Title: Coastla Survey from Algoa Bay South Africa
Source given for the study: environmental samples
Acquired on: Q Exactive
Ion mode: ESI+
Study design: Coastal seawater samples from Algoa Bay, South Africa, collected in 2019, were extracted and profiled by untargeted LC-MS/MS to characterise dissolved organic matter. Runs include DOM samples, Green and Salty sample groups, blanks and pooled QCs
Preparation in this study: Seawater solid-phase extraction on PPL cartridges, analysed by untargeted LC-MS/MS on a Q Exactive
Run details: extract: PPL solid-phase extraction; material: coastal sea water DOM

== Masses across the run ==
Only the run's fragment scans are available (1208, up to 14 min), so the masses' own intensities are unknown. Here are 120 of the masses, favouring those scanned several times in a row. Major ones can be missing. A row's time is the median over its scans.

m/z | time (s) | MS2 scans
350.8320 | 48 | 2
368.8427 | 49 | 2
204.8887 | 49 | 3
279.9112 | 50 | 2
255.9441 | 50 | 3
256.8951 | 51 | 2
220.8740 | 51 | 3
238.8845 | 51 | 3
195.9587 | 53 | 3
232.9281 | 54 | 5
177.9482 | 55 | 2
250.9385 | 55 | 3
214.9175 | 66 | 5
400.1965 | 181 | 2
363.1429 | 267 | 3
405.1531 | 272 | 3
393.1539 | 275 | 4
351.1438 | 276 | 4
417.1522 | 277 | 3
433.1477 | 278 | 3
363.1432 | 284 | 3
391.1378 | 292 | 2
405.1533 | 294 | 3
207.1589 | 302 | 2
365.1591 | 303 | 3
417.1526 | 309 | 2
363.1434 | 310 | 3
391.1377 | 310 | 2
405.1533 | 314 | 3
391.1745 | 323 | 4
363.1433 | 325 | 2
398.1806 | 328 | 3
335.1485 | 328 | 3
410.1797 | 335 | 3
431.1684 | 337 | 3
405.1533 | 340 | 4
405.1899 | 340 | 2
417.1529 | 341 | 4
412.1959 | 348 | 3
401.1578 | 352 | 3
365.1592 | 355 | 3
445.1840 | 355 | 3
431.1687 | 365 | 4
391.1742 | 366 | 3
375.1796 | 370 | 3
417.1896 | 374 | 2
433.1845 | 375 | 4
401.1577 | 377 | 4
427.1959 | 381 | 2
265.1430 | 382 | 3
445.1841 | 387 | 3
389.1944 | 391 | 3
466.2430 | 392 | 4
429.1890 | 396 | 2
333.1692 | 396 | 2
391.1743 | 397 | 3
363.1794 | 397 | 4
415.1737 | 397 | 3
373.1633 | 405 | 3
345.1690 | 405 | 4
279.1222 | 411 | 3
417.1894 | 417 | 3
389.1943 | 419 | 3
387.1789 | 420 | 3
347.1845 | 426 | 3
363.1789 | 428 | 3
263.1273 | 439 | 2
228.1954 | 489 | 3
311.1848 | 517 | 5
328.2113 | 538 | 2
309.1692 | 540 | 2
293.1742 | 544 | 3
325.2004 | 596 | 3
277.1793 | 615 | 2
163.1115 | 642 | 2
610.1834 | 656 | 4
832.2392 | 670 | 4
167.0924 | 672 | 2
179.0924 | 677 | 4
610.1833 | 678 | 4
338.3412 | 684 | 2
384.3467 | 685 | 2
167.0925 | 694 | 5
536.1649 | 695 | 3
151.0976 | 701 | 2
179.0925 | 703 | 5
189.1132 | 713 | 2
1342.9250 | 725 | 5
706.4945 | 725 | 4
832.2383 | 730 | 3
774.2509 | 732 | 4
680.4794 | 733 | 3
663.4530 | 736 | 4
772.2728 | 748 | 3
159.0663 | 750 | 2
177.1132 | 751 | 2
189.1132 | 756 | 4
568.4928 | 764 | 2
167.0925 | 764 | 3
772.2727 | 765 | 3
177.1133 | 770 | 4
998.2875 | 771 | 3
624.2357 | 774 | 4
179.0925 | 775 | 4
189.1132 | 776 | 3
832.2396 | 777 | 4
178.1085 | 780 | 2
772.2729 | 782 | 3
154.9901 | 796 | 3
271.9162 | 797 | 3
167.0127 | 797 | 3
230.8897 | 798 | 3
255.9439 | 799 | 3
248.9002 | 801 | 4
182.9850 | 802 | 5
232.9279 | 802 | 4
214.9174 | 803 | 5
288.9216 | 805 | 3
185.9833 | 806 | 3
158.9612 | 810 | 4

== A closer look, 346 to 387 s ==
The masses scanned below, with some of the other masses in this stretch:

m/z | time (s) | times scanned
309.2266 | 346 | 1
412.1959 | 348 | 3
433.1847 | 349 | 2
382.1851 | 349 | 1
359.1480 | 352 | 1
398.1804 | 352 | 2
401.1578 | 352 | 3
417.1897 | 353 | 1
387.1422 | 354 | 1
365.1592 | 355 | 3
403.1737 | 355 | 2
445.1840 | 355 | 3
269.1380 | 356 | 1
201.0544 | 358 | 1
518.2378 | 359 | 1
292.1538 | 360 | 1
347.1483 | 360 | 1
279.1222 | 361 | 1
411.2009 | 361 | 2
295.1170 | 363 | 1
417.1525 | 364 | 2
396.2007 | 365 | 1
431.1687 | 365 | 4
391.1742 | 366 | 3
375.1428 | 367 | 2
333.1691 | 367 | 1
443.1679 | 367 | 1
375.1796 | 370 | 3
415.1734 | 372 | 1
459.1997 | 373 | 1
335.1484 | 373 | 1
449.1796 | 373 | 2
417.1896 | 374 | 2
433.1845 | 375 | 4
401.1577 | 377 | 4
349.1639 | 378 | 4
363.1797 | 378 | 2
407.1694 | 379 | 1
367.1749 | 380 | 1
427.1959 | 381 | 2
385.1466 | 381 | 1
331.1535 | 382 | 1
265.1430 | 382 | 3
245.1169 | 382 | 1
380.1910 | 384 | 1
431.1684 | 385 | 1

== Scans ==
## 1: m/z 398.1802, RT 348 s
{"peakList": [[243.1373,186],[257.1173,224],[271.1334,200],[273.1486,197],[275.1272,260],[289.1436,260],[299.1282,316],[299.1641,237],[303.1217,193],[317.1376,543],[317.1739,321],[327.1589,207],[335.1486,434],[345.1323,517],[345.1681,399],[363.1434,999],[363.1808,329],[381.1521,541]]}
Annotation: Likely formula C19H24O8 ([M+NH4]+, ion C19H28NO8+). Confidence 0.97.
Assigned peaks:
- 257.1173 C16H17O3+
- 271.1334 C17H19O3+
- 273.1486 C17H21O3+
- 275.1272 C16H19O4+
- 289.1436 C17H21O4+
- 299.1282 C18H19O4+
- 335.1486 C18H23O6+
- 363.1434 C19H23O7+

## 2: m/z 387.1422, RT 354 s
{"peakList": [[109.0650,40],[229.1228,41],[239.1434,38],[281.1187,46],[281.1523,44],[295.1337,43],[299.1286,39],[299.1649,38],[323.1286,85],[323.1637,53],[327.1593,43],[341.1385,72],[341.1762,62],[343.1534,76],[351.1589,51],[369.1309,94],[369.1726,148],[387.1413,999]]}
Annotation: Neutral losses: CO2 to 343.1534, CH2O2 to 341.1385, CH2O2 + H2O to 323.1286. Small ions: 109.0650 C7H9O+. No confident formula. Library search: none.

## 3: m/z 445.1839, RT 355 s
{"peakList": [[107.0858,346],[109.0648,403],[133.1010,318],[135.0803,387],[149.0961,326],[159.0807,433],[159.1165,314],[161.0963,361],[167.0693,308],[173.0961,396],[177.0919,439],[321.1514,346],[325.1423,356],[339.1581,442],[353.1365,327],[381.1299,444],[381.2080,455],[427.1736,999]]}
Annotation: Likely formula C24H28O8 ([M+H]+, ion C24H29O8+). This scan alone may not settle the call. Confidence 0.72.
Assigned peaks:
- 107.0858 C8H11+
- 109.0648 C7H9O+
- 133.1010 C10H13+
- 135.0803 C9H11O+
- 149.0961 C10H13O+
- 159.0807 C11H11O+
- 159.1165 C12H15+
- 161.0963 C11H13O+
- 173.0961 C12H13O+
- 177.0919 C11H13O2+

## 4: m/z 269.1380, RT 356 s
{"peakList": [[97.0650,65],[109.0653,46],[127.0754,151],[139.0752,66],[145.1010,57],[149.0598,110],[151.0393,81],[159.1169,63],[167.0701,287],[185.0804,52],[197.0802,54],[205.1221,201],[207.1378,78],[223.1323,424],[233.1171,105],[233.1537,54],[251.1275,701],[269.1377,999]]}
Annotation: Likely formula C14H20O5 ([M+H]+, ion C14H21O5+). Confidence 0.86.
Assigned peaks:
- 97.0650 C6H9O+
- 109.0653 C7H9O+
- 127.0754 C7H11O2+
- 139.0752 C8H11O2+
- 145.1010 C11H13+
- 149.0598 C9H9O2+
- 151.0393 C8H7O3+
- 159.1169 C12H15+
- 167.0701 C9H11O3+
- 185.0804 C9H13O4+
- 205.1221 C13H17O2+
- 207.1378 C13H19O2+
- 233.1171 C14H17O3+
- 251.1275 C14H19O4+
- 269.1377 C14H21O5+ (precursor)

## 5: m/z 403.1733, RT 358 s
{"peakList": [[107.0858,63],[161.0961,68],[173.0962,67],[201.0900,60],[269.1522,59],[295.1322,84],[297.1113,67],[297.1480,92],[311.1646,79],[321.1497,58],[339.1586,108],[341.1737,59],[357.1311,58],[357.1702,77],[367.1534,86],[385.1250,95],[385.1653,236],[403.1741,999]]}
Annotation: Best ion formula, uncertain: C22H27O7+. Confidence 0.60.
Assigned peaks:
- 107.0858 C8H11+
- 161.0961 C11H13O+
- 173.0962 C12H13O+
- 297.1480 C19H21O3+
- 311.1646 C20H23O3+
- 321.1497 C21H21O3+
- 339.1586 C21H23O4+
- 357.1702 C21H25O5+
- 367.1534 C22H23O5+
- 385.1653 C22H25O6+
- 403.1741 C22H27O7+ (precursor)

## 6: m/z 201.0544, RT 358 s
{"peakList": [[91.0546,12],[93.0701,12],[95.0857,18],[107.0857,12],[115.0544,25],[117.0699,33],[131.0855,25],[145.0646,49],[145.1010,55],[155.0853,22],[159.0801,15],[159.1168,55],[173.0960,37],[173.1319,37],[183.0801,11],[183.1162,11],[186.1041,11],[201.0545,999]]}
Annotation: Best ion formula, uncertain: C12H9O3+. This spectrum alone may not be enough to confirm it.

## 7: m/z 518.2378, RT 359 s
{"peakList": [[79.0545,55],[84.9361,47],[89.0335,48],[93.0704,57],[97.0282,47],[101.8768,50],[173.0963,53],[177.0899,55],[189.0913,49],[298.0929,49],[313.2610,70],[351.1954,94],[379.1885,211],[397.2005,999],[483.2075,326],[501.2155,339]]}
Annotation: Likely formula C27H32O9 ([M+NH4]+, ion C27H36NO9+). Confidence 0.96.
Assigned peaks:
- 79.0545 C6H7+
- 93.0704 C7H9+
- 97.0282 C5H5O2+
- 173.0963 C12H13O+
- 189.0913 C12H13O2+
- 298.0929 C13H16NO7+
- 351.1954 C23H27O3+
- 397.2005 C24H29O5+
- 501.2155 C27H33O9+

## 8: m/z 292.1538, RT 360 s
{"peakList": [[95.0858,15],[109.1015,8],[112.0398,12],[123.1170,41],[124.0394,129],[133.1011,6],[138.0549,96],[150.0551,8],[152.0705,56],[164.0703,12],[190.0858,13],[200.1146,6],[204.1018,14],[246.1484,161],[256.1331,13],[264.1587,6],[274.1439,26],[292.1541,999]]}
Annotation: Likely formula C16H21NO4 ([M+H]+, ion C16H22NO4+). Confidence 0.98.
Assigned peaks:
- 95.0858 C7H11+
- 109.1015 C8H13+
- 112.0398 C5H6NO2+
- 123.1170 C9H15+
- 124.0394 C6H6NO2+
- 138.0549 C7H8NO2+
- 150.0551 C8H8NO2+
- 152.0705 C8H10NO2+
- 164.0703 C9H10NO2+
- 190.0858 C11H12NO2+
- 204.1018 C12H14NO2+
- 246.1484 C15H20NO2+
- 256.1331 C16H18NO2+
- 274.1439 C16H20NO3+
- 292.1541 C16H22NO4+ (precursor)

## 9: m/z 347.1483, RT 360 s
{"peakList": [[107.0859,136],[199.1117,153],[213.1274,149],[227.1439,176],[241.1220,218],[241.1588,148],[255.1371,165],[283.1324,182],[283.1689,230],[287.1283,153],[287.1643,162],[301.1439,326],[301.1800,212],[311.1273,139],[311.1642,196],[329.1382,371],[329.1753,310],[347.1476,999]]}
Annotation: Neutral losses: H2O to 329.1382, CH2O2 to 301.1439, C2H4O2 to 287.1283, CH2O2 + H2O to 283.1324. Small ions: 107.0859 C8H11+. No confident formula. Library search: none.

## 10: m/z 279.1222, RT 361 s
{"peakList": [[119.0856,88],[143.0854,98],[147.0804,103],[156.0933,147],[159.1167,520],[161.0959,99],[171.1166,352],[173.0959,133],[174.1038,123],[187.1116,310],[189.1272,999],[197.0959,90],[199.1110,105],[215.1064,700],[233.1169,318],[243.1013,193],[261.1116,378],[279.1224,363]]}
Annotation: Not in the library, but it fragments like a known compound (CC1C(=O)OC2C1CCC1(C)C(=O)C(=O)C(O)C(C)C21) offset by -2.0157 = -H2. Formula C15H18O5, [M+H]+. Reads as two fewer hydrogens (one more ring or double bond). Treat the relationship as a lead only.
Assigned peaks:
- 119.0856 C9H11+
- 143.0854 C11H11+
- 147.0804 C10H11O+
- 156.0933 C12H12+•
- 159.1167 C12H15+
- 161.0959 C11H13O+
- 171.1166 C13H15+
- 173.0959 C12H13O+
- 174.1038 C12H14O+•
- 187.1116 C13H15O+
- 189.1272 C13H17O+
- 197.0959 C14H13O+
- 215.1064 C14H15O2+
- 233.1169 C14H17O3+
- 243.1013 C15H15O3+
- 261.1116 C15H17O4+
- 279.1224 C15H19O5+ (precursor)

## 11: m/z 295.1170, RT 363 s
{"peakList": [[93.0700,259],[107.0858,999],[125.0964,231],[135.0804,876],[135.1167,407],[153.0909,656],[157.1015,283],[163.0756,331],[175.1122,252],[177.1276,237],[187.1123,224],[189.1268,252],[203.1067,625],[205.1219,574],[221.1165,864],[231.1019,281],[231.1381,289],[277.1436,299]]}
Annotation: Likely formula C15H18O6 ([M+H]+, ion C15H19O6+). Confidence 0.82.
Assigned peaks:
- 93.0700 C7H9+
- 107.0858 C8H11+
- 125.0964 C8H13O+
- 135.0804 C9H11O+
- 135.1167 C10H15+
- 153.0909 C9H13O2+
- 157.1015 C12H13+
- 163.0756 C10H11O2+
- 175.1122 C12H15O+
- 177.1276 C12H17O+
- 187.1123 C13H15O+
- 203.1067 C13H15O2+
- 205.1219 C13H17O2+
- 231.1019 C14H15O3+

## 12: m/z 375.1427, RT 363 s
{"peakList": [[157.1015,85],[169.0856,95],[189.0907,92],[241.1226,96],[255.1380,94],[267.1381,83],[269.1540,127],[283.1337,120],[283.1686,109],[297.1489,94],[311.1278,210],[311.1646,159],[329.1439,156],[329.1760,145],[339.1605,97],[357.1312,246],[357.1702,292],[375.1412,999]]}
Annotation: Neutral losses: CH2O2 + H2O to 311.1278. Small ions: 157.1015 C12H13+. No confident formula. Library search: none.

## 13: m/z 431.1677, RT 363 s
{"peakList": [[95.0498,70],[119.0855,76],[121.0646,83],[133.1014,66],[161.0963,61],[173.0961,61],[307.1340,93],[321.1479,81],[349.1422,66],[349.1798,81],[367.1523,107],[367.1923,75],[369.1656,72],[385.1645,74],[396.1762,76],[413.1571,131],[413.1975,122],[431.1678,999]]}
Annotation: Best ion formula, uncertain: C21H28NaO8+. Confidence 0.59.
Assigned peaks:
- 95.0498 C6H7O+
- 119.0855 C9H11+
- 121.0646 C8H9O+
- 133.1014 C10H13+
- 161.0963 C11H13O+
- 173.0961 C12H13O+
- 307.1340 C20H19O3+
- 321.1479 C19H22NaO3+
- 367.1523 C20H24NaO5+
- 385.1645 C20H26NaO6+
- 413.1571 C21H26NaO7+
- 431.1678 C21H28NaO8+ (precursor)

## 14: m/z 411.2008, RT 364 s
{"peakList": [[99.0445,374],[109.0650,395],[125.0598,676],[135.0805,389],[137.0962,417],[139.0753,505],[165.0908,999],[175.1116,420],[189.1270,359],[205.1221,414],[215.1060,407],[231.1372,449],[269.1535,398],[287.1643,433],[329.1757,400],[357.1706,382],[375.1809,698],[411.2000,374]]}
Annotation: Likely formula C21H30O8 ([M+H]+, ion C21H31O8+). Confidence 0.80.
Assigned peaks:
- 99.0445 C5H7O2+
- 109.0650 C7H9O+
- 125.0598 C7H9O2+
- 135.0805 C9H11O+
- 137.0962 C9H13O+
- 139.0753 C8H11O2+
- 165.0908 C10H13O2+
- 175.1116 C12H15O+
- 189.1270 C13H17O+
- 205.1221 C13H17O2+
- 269.1535 C18H21O2+
- 287.1643 C18H23O3+
- 329.1757 C20H25O4+
- 357.1706 C21H25O5+
- 375.1809 C21H27O6+
- 411.2000 C21H31O8+ (precursor)

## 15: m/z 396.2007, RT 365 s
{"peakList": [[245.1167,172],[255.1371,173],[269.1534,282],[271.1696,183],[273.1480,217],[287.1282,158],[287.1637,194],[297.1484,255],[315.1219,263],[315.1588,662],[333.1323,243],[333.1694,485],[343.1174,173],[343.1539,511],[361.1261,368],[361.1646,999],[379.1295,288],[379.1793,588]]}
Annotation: Likely formula C20H26O7 ([M+NH4]+, ion C20H30NO7+). Confidence 0.95.
Assigned peaks:
- 245.1167 C15H17O3+
- 269.1534 C18H21O2+
- 271.1696 C18H23O2+
- 273.1480 C17H21O3+
- 287.1282 C17H19O4+
- 287.1637 C18H23O3+
- 297.1484 C19H21O3+
- 315.1588 C19H23O4+
- 333.1694 C19H25O5+
- 343.1539 C20H23O5+
- 361.1646 C20H25O6+

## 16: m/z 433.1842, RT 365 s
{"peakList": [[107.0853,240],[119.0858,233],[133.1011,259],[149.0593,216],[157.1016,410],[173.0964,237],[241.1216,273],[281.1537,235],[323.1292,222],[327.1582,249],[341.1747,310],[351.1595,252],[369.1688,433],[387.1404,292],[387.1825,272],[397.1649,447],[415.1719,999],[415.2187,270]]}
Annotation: Neutral losses: 2 H2O to 397.1649, CH2O2 + H2O to 369.1688. Small ions: 157.1016 C12H13+, 133.1011 C10H13+, 119.0858 C9H11+, 107.0853 C8H11+. Formula candidates: C21H30NaO8+ 0.27. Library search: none.

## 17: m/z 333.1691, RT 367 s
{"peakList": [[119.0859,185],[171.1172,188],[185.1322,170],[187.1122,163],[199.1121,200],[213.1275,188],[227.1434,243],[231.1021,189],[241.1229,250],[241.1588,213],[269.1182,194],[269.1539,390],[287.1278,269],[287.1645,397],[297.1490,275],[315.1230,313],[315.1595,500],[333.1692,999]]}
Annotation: The ion is C19H25O5+. Confidence 1.00.
Assigned peaks:
- 119.0859 C9H11+
- 171.1172 C13H15+
- 185.1322 C14H17+
- 187.1122 C13H15O+
- 199.1121 C14H15O+
- 213.1275 C15H17O+
- 227.1434 C16H19O+
- 231.1021 C14H15O3+
- 241.1229 C16H17O2+
- 241.1588 C17H21O+
- 269.1182 C17H17O3+
- 269.1539 C18H21O2+
- 287.1278 C17H19O4+
- 287.1645 C18H23O3+
- 297.1490 C19H21O3+
- 315.1595 C19H23O4+
- 333.1692 C19H25O5+ (precursor)

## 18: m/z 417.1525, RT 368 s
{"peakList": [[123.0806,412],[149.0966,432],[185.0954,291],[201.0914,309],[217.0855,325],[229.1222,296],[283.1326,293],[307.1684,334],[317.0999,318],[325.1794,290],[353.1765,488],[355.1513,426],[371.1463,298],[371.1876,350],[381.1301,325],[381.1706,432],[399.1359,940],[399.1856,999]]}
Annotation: Small ions: 149.0966 C10H13O+, 123.0806 C8H11O+. No confident formula. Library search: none.

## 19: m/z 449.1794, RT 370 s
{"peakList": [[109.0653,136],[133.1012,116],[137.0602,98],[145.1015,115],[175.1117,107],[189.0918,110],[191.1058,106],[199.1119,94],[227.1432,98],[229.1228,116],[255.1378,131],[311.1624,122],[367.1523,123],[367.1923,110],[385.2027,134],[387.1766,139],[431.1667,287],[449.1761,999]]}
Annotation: Small ions: 145.1015 C11H13+, 133.1012 C10H13+, 109.0653 C7H9O+. No confident formula. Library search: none.

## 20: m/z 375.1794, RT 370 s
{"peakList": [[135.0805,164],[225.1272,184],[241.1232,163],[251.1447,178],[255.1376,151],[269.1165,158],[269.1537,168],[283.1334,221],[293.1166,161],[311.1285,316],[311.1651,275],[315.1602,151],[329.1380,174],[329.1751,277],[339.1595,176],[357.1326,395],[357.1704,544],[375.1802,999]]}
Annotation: The ion is C21H27O6+. Confidence 1.00.
Assigned peaks:
- 135.0805 C9H11O+
- 225.1272 C16H17O+
- 241.1232 C16H17O2+
- 251.1447 C18H19O+
- 255.1376 C17H19O2+
- 269.1537 C18H21O2+
- 283.1334 C18H19O3+
- 293.1166 C19H17O3+
- 311.1285 C19H19O4+
- 311.1651 C20H23O3+
- 315.1602 C19H23O4+
- 329.1380 C19H21O5+
- 329.1751 C20H25O4+
- 339.1595 C21H23O4+
- 357.1704 C21H25O5+
- 375.1802 C21H27O6+ (precursor)

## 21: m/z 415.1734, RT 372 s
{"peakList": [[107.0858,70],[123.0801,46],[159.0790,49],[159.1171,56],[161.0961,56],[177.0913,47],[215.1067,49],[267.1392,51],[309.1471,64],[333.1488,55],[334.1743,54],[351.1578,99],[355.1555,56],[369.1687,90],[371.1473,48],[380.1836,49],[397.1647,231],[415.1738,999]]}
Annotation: Best ion formula, uncertain: C23H27O7+. This ion alone may not settle the call. Confidence 0.76.
Assigned peaks:
- 107.0858 C8H11+
- 123.0801 C8H11O+
- 159.1171 C12H15+
- 161.0961 C11H13O+
- 177.0913 C11H13O2+
- 215.1067 C14H15O2+
- 267.1392 C18H19O2+
- 333.1488 C22H21O3+
- 355.1555 C21H23O5+
- 397.1647 C23H25O6+
- 415.1738 C23H27O7+ (precursor)

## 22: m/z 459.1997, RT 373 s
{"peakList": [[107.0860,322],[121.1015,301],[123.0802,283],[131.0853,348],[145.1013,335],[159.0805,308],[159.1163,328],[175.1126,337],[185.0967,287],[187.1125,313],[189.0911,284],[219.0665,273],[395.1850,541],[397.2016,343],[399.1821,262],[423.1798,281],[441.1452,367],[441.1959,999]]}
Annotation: Best ion formula, uncertain: C25H31O8+. Confidence 0.59.
Assigned peaks:
- 107.0860 C8H11+
- 121.1015 C9H13+
- 123.0802 C8H11O+
- 131.0853 C10H11+
- 145.1013 C11H13+
- 159.0805 C11H11O+
- 159.1163 C12H15+
- 175.1126 C12H15O+
- 185.0967 C13H13O+
- 187.1125 C13H15O+
- 189.0911 C12H13O2+
- 219.0665 C12H11O4+
- 395.1850 C24H27O5+
- 397.2016 C24H29O5+
- 399.1821 C23H27O6+
- 423.1798 C25H27O6+

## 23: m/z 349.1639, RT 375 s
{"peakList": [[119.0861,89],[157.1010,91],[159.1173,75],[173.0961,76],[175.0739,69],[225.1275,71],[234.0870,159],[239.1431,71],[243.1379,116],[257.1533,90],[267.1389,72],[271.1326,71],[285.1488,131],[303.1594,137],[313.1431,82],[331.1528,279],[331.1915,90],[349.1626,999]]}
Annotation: Neutral losses: 2 H2O to 313.1431, CH2O2 to 303.1594, CH2O2 + H2O to 285.1488. Small ions: 159.1173 C12H15+, 157.1010 C12H13+, 119.0861 C9H11+. No confident formula. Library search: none.

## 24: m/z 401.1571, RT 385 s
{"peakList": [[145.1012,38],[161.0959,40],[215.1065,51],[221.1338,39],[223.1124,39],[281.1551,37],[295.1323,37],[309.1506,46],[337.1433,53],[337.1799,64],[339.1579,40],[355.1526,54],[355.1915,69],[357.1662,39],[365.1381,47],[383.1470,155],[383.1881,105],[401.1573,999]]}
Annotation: Likely formula C20H26O7 ([M+Na]+, ion C20H26NaO7+). Confidence 0.89.
Assigned peaks:
- 145.1012 C11H13+
- 161.0959 C11H13O+
- 215.1065 C14H15O2+
- 221.1338 C17H17+
- 223.1124 C16H15O+
- 281.1551 C19H21O2+
- 309.1506 C20H21O3+
- 337.1433 C19H22NaO4+
- 339.1579 C19H24NaO4+
- 355.1526 C19H24NaO5+
- 383.1470 C20H24NaO6+
- 401.1573 C20H26NaO7+ (precursor)

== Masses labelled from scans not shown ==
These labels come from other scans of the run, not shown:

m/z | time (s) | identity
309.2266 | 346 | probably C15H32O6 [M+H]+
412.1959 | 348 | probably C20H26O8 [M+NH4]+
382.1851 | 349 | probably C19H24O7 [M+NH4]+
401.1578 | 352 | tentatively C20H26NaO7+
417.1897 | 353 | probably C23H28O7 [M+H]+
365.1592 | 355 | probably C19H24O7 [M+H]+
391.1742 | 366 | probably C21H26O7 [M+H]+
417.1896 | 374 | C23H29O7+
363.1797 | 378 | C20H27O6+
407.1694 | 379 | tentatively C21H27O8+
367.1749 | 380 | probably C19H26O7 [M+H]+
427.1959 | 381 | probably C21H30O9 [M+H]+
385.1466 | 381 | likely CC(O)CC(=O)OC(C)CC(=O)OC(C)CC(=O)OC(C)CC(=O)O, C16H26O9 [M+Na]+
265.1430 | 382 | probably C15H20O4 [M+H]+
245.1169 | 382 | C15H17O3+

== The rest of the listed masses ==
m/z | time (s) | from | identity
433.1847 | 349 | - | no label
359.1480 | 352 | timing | probably [M+H-2H2O]+ of the molecule that gives 412.1959 (C20H26O8)
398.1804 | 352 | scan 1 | probably C19H24O8 [M+NH4]+
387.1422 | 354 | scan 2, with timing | probably [M+Na]+ of the molecule that gives 365.1592 (C19H24O7)
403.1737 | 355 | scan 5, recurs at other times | tentatively C22H27O7+ (perhaps background, or a peak's tail)
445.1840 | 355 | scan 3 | probably C24H28O8 [M+H]+
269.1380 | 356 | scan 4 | probably C14H20O5 [M+H]+
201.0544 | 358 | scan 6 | tentatively C12H9O3+
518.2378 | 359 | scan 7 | probably C27H32O9 [M+NH4]+
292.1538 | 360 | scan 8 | probably C16H21NO4 [M+H]+
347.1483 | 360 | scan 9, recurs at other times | no label (perhaps background, or a peak's tail)
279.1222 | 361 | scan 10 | probably C15H18O5 [M+H]+
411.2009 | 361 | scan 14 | probably C21H30O8 [M+H]+
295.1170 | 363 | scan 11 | probably C15H18O6 [M+H]+
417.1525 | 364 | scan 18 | no label
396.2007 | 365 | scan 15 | probably C20H26O7 [M+NH4]+
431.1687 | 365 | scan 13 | tentatively C21H28NaO8+
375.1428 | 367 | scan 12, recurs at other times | no label (perhaps background, or a peak's tail)
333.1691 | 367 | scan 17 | C19H25O5+
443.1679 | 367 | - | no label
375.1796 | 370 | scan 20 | C21H27O6+
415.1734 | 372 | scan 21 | tentatively C23H27O7+
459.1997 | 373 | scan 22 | tentatively C25H31O8+
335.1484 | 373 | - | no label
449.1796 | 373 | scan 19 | no label
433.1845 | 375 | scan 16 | no label
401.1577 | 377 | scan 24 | probably C20H26O7 [M+Na]+
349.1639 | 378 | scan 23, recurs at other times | no label (perhaps background, or a peak's tail)
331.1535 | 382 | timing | probably [M+H-2H2O]+ of the molecule that gives 367.1749 (C19H26O7)
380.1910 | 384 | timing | probably [M+NH4]+ of the molecule that gives 385.1466 (C16H26O9)
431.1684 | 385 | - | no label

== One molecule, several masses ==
- At 348 s, 2 masses probably come from one molecule, C20H26O8: 412.1959 [M+NH4]+ and 359.1480 [M+H-2H2O]+.
- At 355 s, 2 masses probably come from one molecule, C19H24O7: 365.1592 [M+H]+ and 387.1422 [M+Na]+.
- At 380 s, 2 masses probably come from one molecule, C19H26O7: 367.1749 [M+H]+ and 331.1535 [M+H-2H2O]+.
- At 381 s, 2 masses probably come from one molecule, likely CC(O)CC(=O)OC(C)CC(=O)OC(C)CC(=O)OC(C)CC(=O)O (C16H26O9): 385.1466 [M+Na]+ and 380.1910 [M+NH4]+.